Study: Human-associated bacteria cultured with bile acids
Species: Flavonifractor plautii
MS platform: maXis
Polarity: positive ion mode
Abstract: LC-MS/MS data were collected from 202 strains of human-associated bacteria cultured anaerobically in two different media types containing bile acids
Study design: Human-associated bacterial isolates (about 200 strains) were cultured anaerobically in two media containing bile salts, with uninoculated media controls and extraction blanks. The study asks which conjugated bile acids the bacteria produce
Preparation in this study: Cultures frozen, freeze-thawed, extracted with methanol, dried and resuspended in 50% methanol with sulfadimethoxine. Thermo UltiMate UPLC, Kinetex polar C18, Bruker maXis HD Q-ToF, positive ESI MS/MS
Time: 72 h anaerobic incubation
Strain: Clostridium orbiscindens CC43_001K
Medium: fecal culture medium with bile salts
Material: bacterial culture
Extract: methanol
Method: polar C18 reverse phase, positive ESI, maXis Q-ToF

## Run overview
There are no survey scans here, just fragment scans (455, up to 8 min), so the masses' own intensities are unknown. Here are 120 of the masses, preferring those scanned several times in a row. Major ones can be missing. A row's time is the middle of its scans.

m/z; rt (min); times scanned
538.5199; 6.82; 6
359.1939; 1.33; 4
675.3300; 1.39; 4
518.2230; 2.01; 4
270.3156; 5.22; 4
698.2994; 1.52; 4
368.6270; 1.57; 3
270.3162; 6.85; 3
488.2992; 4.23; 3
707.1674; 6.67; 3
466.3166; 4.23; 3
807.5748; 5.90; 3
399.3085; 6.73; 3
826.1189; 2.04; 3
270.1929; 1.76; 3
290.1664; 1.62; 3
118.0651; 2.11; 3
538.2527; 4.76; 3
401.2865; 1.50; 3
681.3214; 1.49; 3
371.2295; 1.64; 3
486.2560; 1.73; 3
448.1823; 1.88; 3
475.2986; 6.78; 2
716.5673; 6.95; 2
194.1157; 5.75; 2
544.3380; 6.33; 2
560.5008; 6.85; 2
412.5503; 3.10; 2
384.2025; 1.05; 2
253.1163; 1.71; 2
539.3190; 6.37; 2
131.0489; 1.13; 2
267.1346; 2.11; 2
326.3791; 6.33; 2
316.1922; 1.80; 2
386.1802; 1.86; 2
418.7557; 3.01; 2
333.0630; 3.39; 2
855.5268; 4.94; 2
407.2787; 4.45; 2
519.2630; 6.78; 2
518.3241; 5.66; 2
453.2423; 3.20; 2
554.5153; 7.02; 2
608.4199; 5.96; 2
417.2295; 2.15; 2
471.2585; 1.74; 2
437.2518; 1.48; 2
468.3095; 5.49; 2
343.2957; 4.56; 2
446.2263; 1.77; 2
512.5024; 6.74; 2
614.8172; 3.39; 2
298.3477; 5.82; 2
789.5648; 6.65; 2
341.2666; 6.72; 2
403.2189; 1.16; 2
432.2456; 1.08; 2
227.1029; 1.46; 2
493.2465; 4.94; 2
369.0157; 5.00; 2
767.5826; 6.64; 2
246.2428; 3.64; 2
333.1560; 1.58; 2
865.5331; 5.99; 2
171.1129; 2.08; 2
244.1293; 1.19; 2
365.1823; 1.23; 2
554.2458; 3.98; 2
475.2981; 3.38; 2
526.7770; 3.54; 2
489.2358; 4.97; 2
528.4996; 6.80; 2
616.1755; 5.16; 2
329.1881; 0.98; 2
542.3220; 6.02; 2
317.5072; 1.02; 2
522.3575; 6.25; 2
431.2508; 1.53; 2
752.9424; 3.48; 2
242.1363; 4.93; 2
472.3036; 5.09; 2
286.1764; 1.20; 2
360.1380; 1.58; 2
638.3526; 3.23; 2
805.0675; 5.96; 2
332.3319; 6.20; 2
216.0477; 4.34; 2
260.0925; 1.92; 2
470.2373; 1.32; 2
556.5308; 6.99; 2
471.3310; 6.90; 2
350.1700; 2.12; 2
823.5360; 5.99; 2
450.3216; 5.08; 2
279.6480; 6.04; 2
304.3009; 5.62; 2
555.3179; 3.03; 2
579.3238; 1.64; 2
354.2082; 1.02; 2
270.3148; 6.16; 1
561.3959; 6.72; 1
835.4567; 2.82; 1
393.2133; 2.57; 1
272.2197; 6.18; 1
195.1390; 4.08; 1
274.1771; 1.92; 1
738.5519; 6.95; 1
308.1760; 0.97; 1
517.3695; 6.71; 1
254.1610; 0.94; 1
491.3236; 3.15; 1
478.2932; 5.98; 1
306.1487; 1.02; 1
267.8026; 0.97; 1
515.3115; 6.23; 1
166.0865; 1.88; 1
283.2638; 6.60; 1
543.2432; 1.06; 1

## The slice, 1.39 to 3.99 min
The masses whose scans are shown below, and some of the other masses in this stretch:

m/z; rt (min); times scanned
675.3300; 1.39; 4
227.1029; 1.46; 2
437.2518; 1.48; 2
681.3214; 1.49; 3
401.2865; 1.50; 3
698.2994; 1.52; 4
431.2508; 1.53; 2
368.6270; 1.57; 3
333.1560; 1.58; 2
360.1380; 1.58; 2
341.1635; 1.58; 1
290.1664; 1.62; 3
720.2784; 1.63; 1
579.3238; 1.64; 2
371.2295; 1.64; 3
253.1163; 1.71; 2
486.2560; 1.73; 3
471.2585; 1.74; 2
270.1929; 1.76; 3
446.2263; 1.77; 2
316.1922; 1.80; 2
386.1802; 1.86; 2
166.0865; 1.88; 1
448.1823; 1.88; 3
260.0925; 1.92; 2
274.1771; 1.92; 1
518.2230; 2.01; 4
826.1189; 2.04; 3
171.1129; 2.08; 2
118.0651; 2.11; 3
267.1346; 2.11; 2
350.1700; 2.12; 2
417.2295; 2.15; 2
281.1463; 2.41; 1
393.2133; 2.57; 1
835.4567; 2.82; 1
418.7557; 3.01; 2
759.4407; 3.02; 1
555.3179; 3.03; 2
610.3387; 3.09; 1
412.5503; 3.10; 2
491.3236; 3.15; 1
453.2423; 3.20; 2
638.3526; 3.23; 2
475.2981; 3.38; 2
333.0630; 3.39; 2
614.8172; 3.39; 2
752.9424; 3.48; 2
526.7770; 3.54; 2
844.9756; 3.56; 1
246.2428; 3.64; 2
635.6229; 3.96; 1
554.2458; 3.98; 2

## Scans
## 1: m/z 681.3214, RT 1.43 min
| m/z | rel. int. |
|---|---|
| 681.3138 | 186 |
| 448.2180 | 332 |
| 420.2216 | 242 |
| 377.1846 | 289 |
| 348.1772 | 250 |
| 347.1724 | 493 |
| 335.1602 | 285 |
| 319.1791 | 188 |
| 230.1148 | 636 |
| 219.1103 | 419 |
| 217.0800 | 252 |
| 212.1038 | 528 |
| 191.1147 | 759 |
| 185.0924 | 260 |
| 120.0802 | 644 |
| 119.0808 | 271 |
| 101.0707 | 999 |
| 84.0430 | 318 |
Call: C29H45N8O11+; most likely C29H44N8O11 as [M+H]+. No structure assigned. Class: Polypeptides. A better scan would help confirm this.
Assigned peaks: 101.0707: C4H9N2O+; 119.0808: C4H11N2O2+; 120.0802: C8H10N+; 185.0924: C8H13N2O3+; 219.1103: C8H11N8+; 230.1148: C10H12N7+; 319.1791: C21H23N2O+; 377.1846: C23H25N2O3+; 681.3138: precursor
Possible structures for C29H44N8O11 [M+H]+ (probability): CC(NC(=O)C(N)Cc1ccccc1)C(=O)NC(CCC(N)=O)C(=O)NC(C(=O)NC(CCC(N)=O)C(=O)NC(CO)C(=O)O)C(C)O (in silico), p=0.15; other, p=0.85

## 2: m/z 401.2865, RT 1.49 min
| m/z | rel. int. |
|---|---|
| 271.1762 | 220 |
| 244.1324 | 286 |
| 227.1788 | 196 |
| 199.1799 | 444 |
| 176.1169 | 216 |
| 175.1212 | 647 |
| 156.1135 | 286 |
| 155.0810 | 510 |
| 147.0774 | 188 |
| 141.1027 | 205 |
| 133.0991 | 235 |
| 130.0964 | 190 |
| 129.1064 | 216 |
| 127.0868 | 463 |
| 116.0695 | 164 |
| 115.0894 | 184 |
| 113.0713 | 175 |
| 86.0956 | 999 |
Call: C18H37N6O4+; most likely C18H36N6O4 as [M+H]+. No structure assigned. Class: Polypeptides.
Assigned peaks: 86.0956: C5H12N+; 113.0713: C5H9N2O+; 127.0868: C6H11N2O+; 141.1027: C7H13N2O+; 155.0810: C7H11N2O2+; 156.1135: C7H14N3O+; 199.1799: C11H23N2O+; 271.1762: C12H23N4O3+
Possible structures for C18H36N6O4 [M+H]+ (probability): leucylleucylarginine, CC(C)CC(N)C(=O)NC(CC(C)C)C(=O)NC(CCCN=C(N)N)C(=O)O, p=0.15; IIR, CCC(C)C(N)C(=O)NC(C(=O)NC(CCCN=C(N)N)C(=O)O)C(C)CC, p=0.12; leucylisoleucylarginine, CCC(C)C(NC(=O)C(N)CC(C)C)C(=O)NC(CCCN=C(N)N)C(=O)O, p=0.12; isoleucylleucylarginine, CCC(C)C(N)C(=O)NC(CC(C)C)C(=O)NC(CCCN=C(N)N)C(=O)O, p=0.07; other, p=0.54

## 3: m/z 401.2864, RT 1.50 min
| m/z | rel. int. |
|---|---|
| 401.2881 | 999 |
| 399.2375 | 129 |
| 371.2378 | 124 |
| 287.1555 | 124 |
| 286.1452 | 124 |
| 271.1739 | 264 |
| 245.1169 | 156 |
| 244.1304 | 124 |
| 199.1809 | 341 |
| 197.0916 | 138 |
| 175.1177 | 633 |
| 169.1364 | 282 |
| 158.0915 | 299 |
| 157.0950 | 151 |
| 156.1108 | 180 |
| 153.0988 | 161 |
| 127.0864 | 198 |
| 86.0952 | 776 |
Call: Tentative composition C18H37N6O4+.

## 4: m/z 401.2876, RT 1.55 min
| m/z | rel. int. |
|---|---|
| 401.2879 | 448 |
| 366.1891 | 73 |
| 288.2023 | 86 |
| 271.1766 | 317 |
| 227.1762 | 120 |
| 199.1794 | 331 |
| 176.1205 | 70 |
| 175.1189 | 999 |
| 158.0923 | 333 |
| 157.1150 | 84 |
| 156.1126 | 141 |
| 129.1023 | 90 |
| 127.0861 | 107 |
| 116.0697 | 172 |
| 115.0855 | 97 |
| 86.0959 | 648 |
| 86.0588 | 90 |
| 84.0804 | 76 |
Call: [M+H]+ of C18H36N6O4; a weak lead is Ile-Arg-Leu, CCC(C)C(N)C(=O)NC(CCCN=C(N)N)C(=O)NC(CC(C)C)C(=O)O or something close to it. Class: Polypeptides.
Assigned peaks: 84.0804: C5H10N+; 86.0959: C5H12N+; 116.0697: C5H10NO2+; 127.0861: C6H11N2O+; 129.1023: C6H13N2O+; 156.1126: C7H14N3O+; 158.0923: C6H12N3O2+; 175.1189: C6H15N4O2+; 199.1794: C11H23N2O+; 227.1762: C12H23N2O2+; 271.1766: C12H23N4O3+; 288.2023: C12H26N5O3+; 401.2879: precursor

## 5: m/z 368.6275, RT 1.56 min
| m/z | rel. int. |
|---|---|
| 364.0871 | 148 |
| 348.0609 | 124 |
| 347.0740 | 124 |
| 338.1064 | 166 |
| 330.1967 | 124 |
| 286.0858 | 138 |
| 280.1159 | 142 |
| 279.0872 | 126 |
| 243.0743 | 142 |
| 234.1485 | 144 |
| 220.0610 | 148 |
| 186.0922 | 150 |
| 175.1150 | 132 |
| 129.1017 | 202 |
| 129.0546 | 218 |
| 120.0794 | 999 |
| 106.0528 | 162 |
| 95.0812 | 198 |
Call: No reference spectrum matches. No confident formula. Fragments with one fitting formula: 129.0546 C6H9O3+.

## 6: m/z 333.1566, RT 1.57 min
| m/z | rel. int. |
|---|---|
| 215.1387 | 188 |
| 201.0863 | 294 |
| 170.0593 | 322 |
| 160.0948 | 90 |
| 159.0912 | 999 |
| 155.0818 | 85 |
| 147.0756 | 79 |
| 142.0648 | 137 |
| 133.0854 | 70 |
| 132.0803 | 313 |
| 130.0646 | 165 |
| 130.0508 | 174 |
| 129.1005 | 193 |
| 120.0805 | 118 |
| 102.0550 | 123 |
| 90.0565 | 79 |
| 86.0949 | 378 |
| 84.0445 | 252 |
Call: Tentative composition C16H21N4O4+. A better scan would help confirm this.
Assigned peaks: 84.0445: C4H6NO+; 102.0550: C4H8NO2+; 120.0805: C8H10N+; 130.0646: C9H8N+; 132.0803: C9H10N+; 142.0648: C10H8N+; 147.0756: C5H11N2O3+; 155.0818: C7H11N2O2+; 159.0912: C10H11N2+; 170.0593: C11H8NO+; 201.0863: C8H13N2O4+
Possible structures for C16H20N4O4 [M+H]+ (probability): tryptophylglutamine, NC(=O)CCC(NC(=O)C(N)Cc1c[nH]c2ccccc12)C(=O)O, p=0.15; Glutaminyl-tryptophan, NC(=O)CCC(N)C(=O)NC(Cc1c[nH]c2ccccc12)C(=O)O, p=0.06; other, p=0.79

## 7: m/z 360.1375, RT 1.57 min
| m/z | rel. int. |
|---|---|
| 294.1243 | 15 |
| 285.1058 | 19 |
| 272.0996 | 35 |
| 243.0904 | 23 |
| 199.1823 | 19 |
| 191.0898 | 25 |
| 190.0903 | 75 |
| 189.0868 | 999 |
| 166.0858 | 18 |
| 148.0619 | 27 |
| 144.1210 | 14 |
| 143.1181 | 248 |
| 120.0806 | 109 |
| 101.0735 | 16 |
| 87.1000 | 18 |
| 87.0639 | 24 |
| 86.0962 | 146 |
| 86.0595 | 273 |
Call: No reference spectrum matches. No confident formula. Fragments with one fitting formula: 143.1181 C7H15N2O+, 120.0806 C8H10N+, 86.0962 C5H12N+, 86.0595 C4H8NO+.

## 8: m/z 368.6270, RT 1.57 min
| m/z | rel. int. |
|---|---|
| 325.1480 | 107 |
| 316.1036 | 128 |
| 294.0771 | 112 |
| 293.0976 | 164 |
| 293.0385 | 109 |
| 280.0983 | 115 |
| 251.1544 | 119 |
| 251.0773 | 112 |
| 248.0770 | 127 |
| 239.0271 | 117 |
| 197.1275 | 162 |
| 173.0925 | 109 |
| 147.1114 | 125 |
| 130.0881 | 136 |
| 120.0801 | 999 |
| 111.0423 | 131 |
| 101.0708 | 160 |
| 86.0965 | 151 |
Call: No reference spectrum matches. No confident formula. Fragments with one fitting formula: 120.0801 C8H10N+, 101.0708 C4H9N2O+, 86.0965 C5H12N+. Possible markers: 120.0801 (phenylalanine immonium), 86.0965 (leucine or isoleucine immonium).

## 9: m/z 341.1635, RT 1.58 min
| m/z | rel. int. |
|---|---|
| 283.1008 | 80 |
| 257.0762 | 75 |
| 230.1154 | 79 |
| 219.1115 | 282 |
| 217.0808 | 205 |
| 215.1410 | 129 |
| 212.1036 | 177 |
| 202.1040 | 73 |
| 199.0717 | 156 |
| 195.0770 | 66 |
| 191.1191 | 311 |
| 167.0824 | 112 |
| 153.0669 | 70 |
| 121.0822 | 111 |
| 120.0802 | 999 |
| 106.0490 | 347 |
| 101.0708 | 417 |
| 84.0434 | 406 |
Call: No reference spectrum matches. No confident formula. Fragments with one fitting formula: 120.0802 C8H10N+, 106.0490 C3H8NO3+, 101.0708 C4H9N2O+. Possible markers: 120.0802 (phenylalanine immonium).

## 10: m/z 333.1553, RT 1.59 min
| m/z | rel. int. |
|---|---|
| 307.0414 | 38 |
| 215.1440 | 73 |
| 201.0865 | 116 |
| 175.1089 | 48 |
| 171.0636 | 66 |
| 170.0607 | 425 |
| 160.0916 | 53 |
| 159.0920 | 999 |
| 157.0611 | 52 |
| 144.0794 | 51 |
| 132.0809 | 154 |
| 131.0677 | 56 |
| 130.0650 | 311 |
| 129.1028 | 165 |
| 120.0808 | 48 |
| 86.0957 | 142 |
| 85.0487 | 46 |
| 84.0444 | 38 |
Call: C16H21N4O4+; most likely C16H20N4O4 as [M+H]+. No structure assigned.
Assigned peaks: 86.0957: C5H12N+; 120.0808: C8H10N+; 129.1028: C6H13N2O+; 130.0650: C9H8N+; 132.0809: C9H10N+; 157.0611: C6H9N2O3+; 159.0920: C10H11N2+; 170.0607: C11H8NO+; 201.0865: C8H13N2O4+
Possible structures for C16H20N4O4 [M+H]+ (probability): tryptophylglutamine, NC(=O)CCC(NC(=O)C(N)Cc1c[nH]c2ccccc12)C(=O)O, p=0.53; other, p=0.47

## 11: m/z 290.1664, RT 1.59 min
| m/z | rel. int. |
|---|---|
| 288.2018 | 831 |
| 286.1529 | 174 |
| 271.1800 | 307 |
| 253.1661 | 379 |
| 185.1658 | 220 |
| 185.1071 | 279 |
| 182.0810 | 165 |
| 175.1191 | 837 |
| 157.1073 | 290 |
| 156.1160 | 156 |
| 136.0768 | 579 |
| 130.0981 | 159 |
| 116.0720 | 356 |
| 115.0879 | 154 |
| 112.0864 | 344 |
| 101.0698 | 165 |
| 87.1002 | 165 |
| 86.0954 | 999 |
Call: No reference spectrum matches. No confident formula. Fragments with one fitting formula: 112.0864 C5H10N3+.

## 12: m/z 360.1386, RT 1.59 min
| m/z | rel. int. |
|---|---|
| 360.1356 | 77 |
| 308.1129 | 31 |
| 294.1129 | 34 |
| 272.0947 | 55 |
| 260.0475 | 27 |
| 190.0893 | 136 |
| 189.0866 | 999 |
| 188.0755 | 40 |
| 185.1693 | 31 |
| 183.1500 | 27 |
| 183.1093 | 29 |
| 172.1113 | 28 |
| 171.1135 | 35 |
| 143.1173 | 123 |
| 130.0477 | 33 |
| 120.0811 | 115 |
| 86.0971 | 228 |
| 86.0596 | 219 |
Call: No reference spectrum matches. No confident formula. Fragments with one fitting formula: 120.0811 C8H10N+, 86.0971 C5H12N+, 86.0596 C4H8NO+. Possible markers: 86.0971 (leucine or isoleucine immonium).

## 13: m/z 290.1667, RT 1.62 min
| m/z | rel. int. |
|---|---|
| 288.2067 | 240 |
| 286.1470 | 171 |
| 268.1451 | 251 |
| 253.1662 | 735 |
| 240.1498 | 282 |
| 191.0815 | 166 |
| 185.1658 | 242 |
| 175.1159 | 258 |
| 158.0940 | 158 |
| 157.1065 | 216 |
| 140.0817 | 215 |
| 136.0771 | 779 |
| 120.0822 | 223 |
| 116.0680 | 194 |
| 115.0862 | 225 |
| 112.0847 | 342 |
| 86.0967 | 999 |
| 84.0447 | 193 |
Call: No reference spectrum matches. No confident formula. Fragments with one fitting formula: 86.0967 C5H12N+, 84.0447 C4H6NO+. Possible markers: 86.0967 (leucine or isoleucine immonium), 84.0447 (glutamate or glutamine fragment).

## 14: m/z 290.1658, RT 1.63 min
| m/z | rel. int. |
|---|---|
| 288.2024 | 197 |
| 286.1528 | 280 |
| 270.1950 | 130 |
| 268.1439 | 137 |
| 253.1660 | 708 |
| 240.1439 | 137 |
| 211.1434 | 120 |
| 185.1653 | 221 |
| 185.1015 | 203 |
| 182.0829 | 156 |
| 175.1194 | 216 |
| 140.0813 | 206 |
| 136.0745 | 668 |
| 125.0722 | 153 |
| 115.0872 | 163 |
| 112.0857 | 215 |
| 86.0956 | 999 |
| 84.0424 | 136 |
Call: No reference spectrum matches. No confident formula. Fragments with one fitting formula: 140.0813 C6H10N3O+, 115.0872 C5H11N2O+, 86.0956 C5H12N+. Possible markers: 86.0956 (leucine or isoleucine immonium).

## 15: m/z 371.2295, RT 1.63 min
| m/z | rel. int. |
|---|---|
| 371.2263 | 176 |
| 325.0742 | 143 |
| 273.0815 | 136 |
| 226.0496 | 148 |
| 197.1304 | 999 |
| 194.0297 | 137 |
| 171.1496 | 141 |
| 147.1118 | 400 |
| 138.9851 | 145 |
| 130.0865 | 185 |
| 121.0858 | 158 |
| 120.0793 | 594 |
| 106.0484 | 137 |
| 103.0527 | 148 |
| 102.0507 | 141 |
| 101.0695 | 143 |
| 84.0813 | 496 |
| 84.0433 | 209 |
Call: Ion formula C17H31N4O5+; adduct and structure open. A better scan would help confirm this.

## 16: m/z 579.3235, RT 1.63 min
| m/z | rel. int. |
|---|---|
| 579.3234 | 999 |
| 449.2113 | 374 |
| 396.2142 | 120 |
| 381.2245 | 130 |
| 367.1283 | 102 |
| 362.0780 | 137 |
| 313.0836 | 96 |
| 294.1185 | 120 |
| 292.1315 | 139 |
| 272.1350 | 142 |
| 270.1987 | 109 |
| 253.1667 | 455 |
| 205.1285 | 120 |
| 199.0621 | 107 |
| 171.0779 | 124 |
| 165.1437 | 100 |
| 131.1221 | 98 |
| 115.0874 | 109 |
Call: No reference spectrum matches. No confident formula.

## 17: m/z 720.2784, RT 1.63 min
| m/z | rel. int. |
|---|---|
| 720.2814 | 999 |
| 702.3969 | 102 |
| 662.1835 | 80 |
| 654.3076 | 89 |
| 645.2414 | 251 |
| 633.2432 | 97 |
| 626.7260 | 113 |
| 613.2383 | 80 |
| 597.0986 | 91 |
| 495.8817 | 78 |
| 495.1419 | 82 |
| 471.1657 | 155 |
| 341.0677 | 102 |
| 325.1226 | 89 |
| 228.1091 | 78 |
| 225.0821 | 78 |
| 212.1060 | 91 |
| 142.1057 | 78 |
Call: C29H43N7NaO13+; most likely C29H43N7O13 as [M+Na]+. No structure assigned. This ion alone may not settle the call.
Assigned peaks: 212.1060: C14H14NO+; 225.0821: C5H13N4O6+; 228.1091: C8H14N5O3+; 720.2814: precursor

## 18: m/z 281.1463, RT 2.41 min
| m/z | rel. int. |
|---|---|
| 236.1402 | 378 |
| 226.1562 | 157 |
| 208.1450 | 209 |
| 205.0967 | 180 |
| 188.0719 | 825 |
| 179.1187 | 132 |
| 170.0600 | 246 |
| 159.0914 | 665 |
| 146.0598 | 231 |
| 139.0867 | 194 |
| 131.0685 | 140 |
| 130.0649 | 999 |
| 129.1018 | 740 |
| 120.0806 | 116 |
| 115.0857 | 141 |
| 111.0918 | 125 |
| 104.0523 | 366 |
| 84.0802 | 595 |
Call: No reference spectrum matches. No confident formula. Fragments with one fitting formula: 139.0867 C7H11N2O+, 115.0857 C5H11N2O+, 111.0918 C6H11N2+, 84.0802 C5H10N+. Possible markers: 84.0802 (lysine or pipecolate immonium).

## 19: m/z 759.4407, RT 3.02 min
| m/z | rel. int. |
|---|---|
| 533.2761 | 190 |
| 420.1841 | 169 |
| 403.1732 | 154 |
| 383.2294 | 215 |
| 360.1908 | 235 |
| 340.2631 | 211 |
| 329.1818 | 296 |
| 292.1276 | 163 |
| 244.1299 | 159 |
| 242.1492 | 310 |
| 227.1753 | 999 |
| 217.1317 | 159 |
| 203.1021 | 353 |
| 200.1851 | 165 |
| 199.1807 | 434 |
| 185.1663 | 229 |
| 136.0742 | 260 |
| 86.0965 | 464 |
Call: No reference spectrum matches. No confident formula. Fragments with one fitting formula: 86.0965 C5H12N+. Possible markers: 86.0965 (leucine or isoleucine immonium).

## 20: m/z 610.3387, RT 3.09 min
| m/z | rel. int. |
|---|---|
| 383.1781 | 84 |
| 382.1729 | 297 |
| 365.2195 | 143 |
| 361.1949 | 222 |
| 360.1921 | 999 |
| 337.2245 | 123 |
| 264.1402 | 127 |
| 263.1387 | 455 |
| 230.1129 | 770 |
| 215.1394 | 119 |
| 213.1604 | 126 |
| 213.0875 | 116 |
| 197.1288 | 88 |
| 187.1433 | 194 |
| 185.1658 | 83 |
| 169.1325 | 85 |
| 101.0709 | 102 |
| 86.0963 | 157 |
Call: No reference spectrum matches. No confident formula. Fragments with one fitting formula: 101.0709 C4H9N2O+, 86.0963 C5H12N+. Possible markers: 86.0963 (leucine or isoleucine immonium).

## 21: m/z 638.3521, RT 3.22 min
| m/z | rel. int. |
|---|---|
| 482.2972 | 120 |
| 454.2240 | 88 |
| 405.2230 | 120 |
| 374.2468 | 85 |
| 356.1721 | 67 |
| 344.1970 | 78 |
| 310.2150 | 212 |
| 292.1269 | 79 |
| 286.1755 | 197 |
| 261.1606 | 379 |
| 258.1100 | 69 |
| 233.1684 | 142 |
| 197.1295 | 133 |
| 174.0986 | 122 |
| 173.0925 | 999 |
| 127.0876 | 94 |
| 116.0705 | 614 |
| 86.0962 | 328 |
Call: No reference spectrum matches. No confident formula. Fragments with one fitting formula: 116.0705 C5H10NO2+, 86.0962 C5H12N+. Possible markers: 86.0962 (leucine or isoleucine immonium).

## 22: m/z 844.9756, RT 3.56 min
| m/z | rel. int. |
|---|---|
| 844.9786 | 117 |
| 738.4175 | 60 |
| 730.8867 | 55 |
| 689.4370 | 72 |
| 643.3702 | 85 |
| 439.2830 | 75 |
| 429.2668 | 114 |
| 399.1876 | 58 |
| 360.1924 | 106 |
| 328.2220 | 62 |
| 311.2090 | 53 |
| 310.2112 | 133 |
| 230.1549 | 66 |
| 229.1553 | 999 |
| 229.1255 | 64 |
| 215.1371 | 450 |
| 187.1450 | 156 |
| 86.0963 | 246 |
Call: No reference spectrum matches. No confident formula. Fragments with one fitting formula: 86.0963 C5H12N+. Possible markers: 86.0963 (leucine or isoleucine immonium).

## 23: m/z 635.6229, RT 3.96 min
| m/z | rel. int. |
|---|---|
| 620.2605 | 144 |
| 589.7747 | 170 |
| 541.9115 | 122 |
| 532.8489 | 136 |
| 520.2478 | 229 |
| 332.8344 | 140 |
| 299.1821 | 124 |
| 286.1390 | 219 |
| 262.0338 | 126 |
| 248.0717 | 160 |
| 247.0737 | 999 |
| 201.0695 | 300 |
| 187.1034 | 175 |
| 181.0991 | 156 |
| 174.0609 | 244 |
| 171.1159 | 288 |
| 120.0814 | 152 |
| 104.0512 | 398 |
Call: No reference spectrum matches. No confident formula. Fragments with one fitting formula: 171.1159 C13H15+, 120.0814 C8H10N+. Possible markers: 120.0814 (phenylalanine immonium).

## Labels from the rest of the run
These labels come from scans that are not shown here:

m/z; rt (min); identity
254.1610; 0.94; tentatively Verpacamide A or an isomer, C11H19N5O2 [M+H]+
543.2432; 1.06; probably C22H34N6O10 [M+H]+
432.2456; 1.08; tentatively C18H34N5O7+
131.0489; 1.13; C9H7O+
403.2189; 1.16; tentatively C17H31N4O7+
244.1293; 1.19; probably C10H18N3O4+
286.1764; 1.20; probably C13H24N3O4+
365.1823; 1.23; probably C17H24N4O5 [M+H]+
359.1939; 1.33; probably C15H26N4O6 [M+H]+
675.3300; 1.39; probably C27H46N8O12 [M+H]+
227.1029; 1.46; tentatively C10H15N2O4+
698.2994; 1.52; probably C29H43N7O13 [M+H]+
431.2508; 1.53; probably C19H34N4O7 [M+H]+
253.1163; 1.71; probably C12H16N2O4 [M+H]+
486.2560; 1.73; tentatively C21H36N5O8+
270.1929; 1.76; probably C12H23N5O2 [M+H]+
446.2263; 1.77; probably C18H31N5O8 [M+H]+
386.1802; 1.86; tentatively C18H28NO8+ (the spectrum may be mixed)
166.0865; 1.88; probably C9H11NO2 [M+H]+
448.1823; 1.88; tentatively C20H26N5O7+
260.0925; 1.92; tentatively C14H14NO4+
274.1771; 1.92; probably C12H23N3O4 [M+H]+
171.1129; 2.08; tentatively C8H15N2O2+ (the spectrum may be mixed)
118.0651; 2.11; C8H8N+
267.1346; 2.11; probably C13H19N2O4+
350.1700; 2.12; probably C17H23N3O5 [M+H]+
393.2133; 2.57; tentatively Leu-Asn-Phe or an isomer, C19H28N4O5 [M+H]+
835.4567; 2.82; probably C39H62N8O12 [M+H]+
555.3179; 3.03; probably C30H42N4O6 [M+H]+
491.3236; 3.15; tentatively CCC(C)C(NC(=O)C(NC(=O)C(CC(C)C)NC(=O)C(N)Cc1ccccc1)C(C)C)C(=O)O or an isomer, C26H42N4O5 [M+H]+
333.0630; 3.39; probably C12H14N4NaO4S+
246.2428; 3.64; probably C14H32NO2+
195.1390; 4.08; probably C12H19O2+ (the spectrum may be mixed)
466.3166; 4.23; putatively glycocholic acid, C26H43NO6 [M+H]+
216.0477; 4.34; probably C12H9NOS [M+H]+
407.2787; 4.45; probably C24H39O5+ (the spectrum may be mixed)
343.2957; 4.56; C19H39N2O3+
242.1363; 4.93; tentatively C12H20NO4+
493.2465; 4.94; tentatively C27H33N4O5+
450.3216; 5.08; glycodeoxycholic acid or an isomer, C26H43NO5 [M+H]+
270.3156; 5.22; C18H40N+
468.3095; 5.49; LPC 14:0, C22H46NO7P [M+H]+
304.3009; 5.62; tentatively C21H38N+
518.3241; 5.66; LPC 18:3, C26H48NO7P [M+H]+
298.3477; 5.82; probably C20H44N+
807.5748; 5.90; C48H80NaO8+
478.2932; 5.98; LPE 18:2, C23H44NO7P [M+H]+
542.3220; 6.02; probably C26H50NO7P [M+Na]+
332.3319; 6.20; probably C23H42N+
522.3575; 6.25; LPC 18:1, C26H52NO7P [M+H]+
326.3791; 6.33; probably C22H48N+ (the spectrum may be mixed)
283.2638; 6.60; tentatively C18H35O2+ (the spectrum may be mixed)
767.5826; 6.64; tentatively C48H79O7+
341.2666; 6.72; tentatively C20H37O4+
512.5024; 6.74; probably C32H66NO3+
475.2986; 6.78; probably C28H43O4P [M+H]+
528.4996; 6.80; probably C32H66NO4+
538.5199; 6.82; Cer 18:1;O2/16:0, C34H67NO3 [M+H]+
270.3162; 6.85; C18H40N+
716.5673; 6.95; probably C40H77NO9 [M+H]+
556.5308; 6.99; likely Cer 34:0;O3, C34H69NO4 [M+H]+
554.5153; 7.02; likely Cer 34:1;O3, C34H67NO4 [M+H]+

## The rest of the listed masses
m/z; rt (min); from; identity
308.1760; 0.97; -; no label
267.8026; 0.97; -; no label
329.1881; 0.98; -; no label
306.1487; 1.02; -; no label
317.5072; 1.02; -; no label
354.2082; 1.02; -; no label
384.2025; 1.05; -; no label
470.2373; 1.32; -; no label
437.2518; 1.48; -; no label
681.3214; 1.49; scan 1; probably C29H44N8O11 [M+H]+
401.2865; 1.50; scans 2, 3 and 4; tentatively Ile-Arg-Leu or an isomer, C18H36N6O4 [M+H]+
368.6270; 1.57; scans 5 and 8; no label
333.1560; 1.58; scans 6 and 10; probably C16H20N4O4 [M+H]+
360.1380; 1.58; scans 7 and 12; no label
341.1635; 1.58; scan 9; no label
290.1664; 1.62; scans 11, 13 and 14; no label
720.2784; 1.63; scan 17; probably C29H43N7O13 [M+Na]+
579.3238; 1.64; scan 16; no label
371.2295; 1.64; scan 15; probably C17H31N4O5+
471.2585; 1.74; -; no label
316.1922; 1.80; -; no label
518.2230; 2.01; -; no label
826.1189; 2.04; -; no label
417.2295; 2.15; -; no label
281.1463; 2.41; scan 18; no label
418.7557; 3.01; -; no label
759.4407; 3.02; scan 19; no label
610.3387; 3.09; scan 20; no label
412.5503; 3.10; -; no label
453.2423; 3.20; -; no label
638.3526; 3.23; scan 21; no label
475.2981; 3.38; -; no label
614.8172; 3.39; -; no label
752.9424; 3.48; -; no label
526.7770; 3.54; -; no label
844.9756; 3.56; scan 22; no label
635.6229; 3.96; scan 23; no label
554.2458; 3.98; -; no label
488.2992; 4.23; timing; probably [M+Na]+ of the molecule that gives 466.3166 (putatively glycocholic acid)
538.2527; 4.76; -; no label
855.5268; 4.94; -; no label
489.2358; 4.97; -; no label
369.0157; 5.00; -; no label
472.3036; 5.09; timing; probably [M+Na]+ of the molecule that gives 450.3216 (glycodeoxycholic acid or an isomer)
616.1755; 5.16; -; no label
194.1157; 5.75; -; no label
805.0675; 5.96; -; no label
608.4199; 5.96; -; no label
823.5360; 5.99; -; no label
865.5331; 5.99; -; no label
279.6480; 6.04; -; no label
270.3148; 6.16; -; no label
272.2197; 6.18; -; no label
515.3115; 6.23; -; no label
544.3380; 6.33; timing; probably [M+Na]+ of the molecule that gives 522.3575 (LPC 18:1)
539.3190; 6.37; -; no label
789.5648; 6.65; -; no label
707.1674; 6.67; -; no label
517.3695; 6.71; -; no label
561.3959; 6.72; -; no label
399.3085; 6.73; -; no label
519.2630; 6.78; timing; probably [M+2Na-H]+ of the molecule that gives 475.2986 (C28H43O4P)
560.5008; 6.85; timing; probably [M+Na]+ of the molecule that gives 538.5199 (Cer 18:1;O2/16:0)
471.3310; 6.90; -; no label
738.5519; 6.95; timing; probably [M+Na]+ of the molecule that gives 716.5673 (C40H77NO9)

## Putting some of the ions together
- At 4.23 min, 2 masses probably come from one molecule, putatively glycocholic acid (C26H43NO6): 466.3166 [M+H]+ and 488.2992 [M+Na]+.
- At 5.08 min, 2 masses probably come from one molecule, glycodeoxycholic acid or an isomer (C26H43NO5): 450.3216 [M+H]+ and 472.3036 [M+Na]+.
- At 6.25 min, 2 masses probably come from one molecule, LPC 18:1 (C26H52NO7P): 522.3575 [M+H]+ and 544.3380 [M+Na]+.
- At 6.78 min, 2 masses probably come from one molecule, C28H43O4P: 475.2986 [M+H]+ and 519.2630 [M+2Na-H]+.
- At 6.82 min, 2 masses probably come from one molecule, Cer 18:1;O2/16:0 (C34H67NO3): 538.5199 [M+H]+ and 560.5008 [M+Na]+.
- At 6.95 min, 2 masses probably come from one molecule, C40H77NO9: 716.5673 [M+H]+ and 738.5519 [M+Na]+.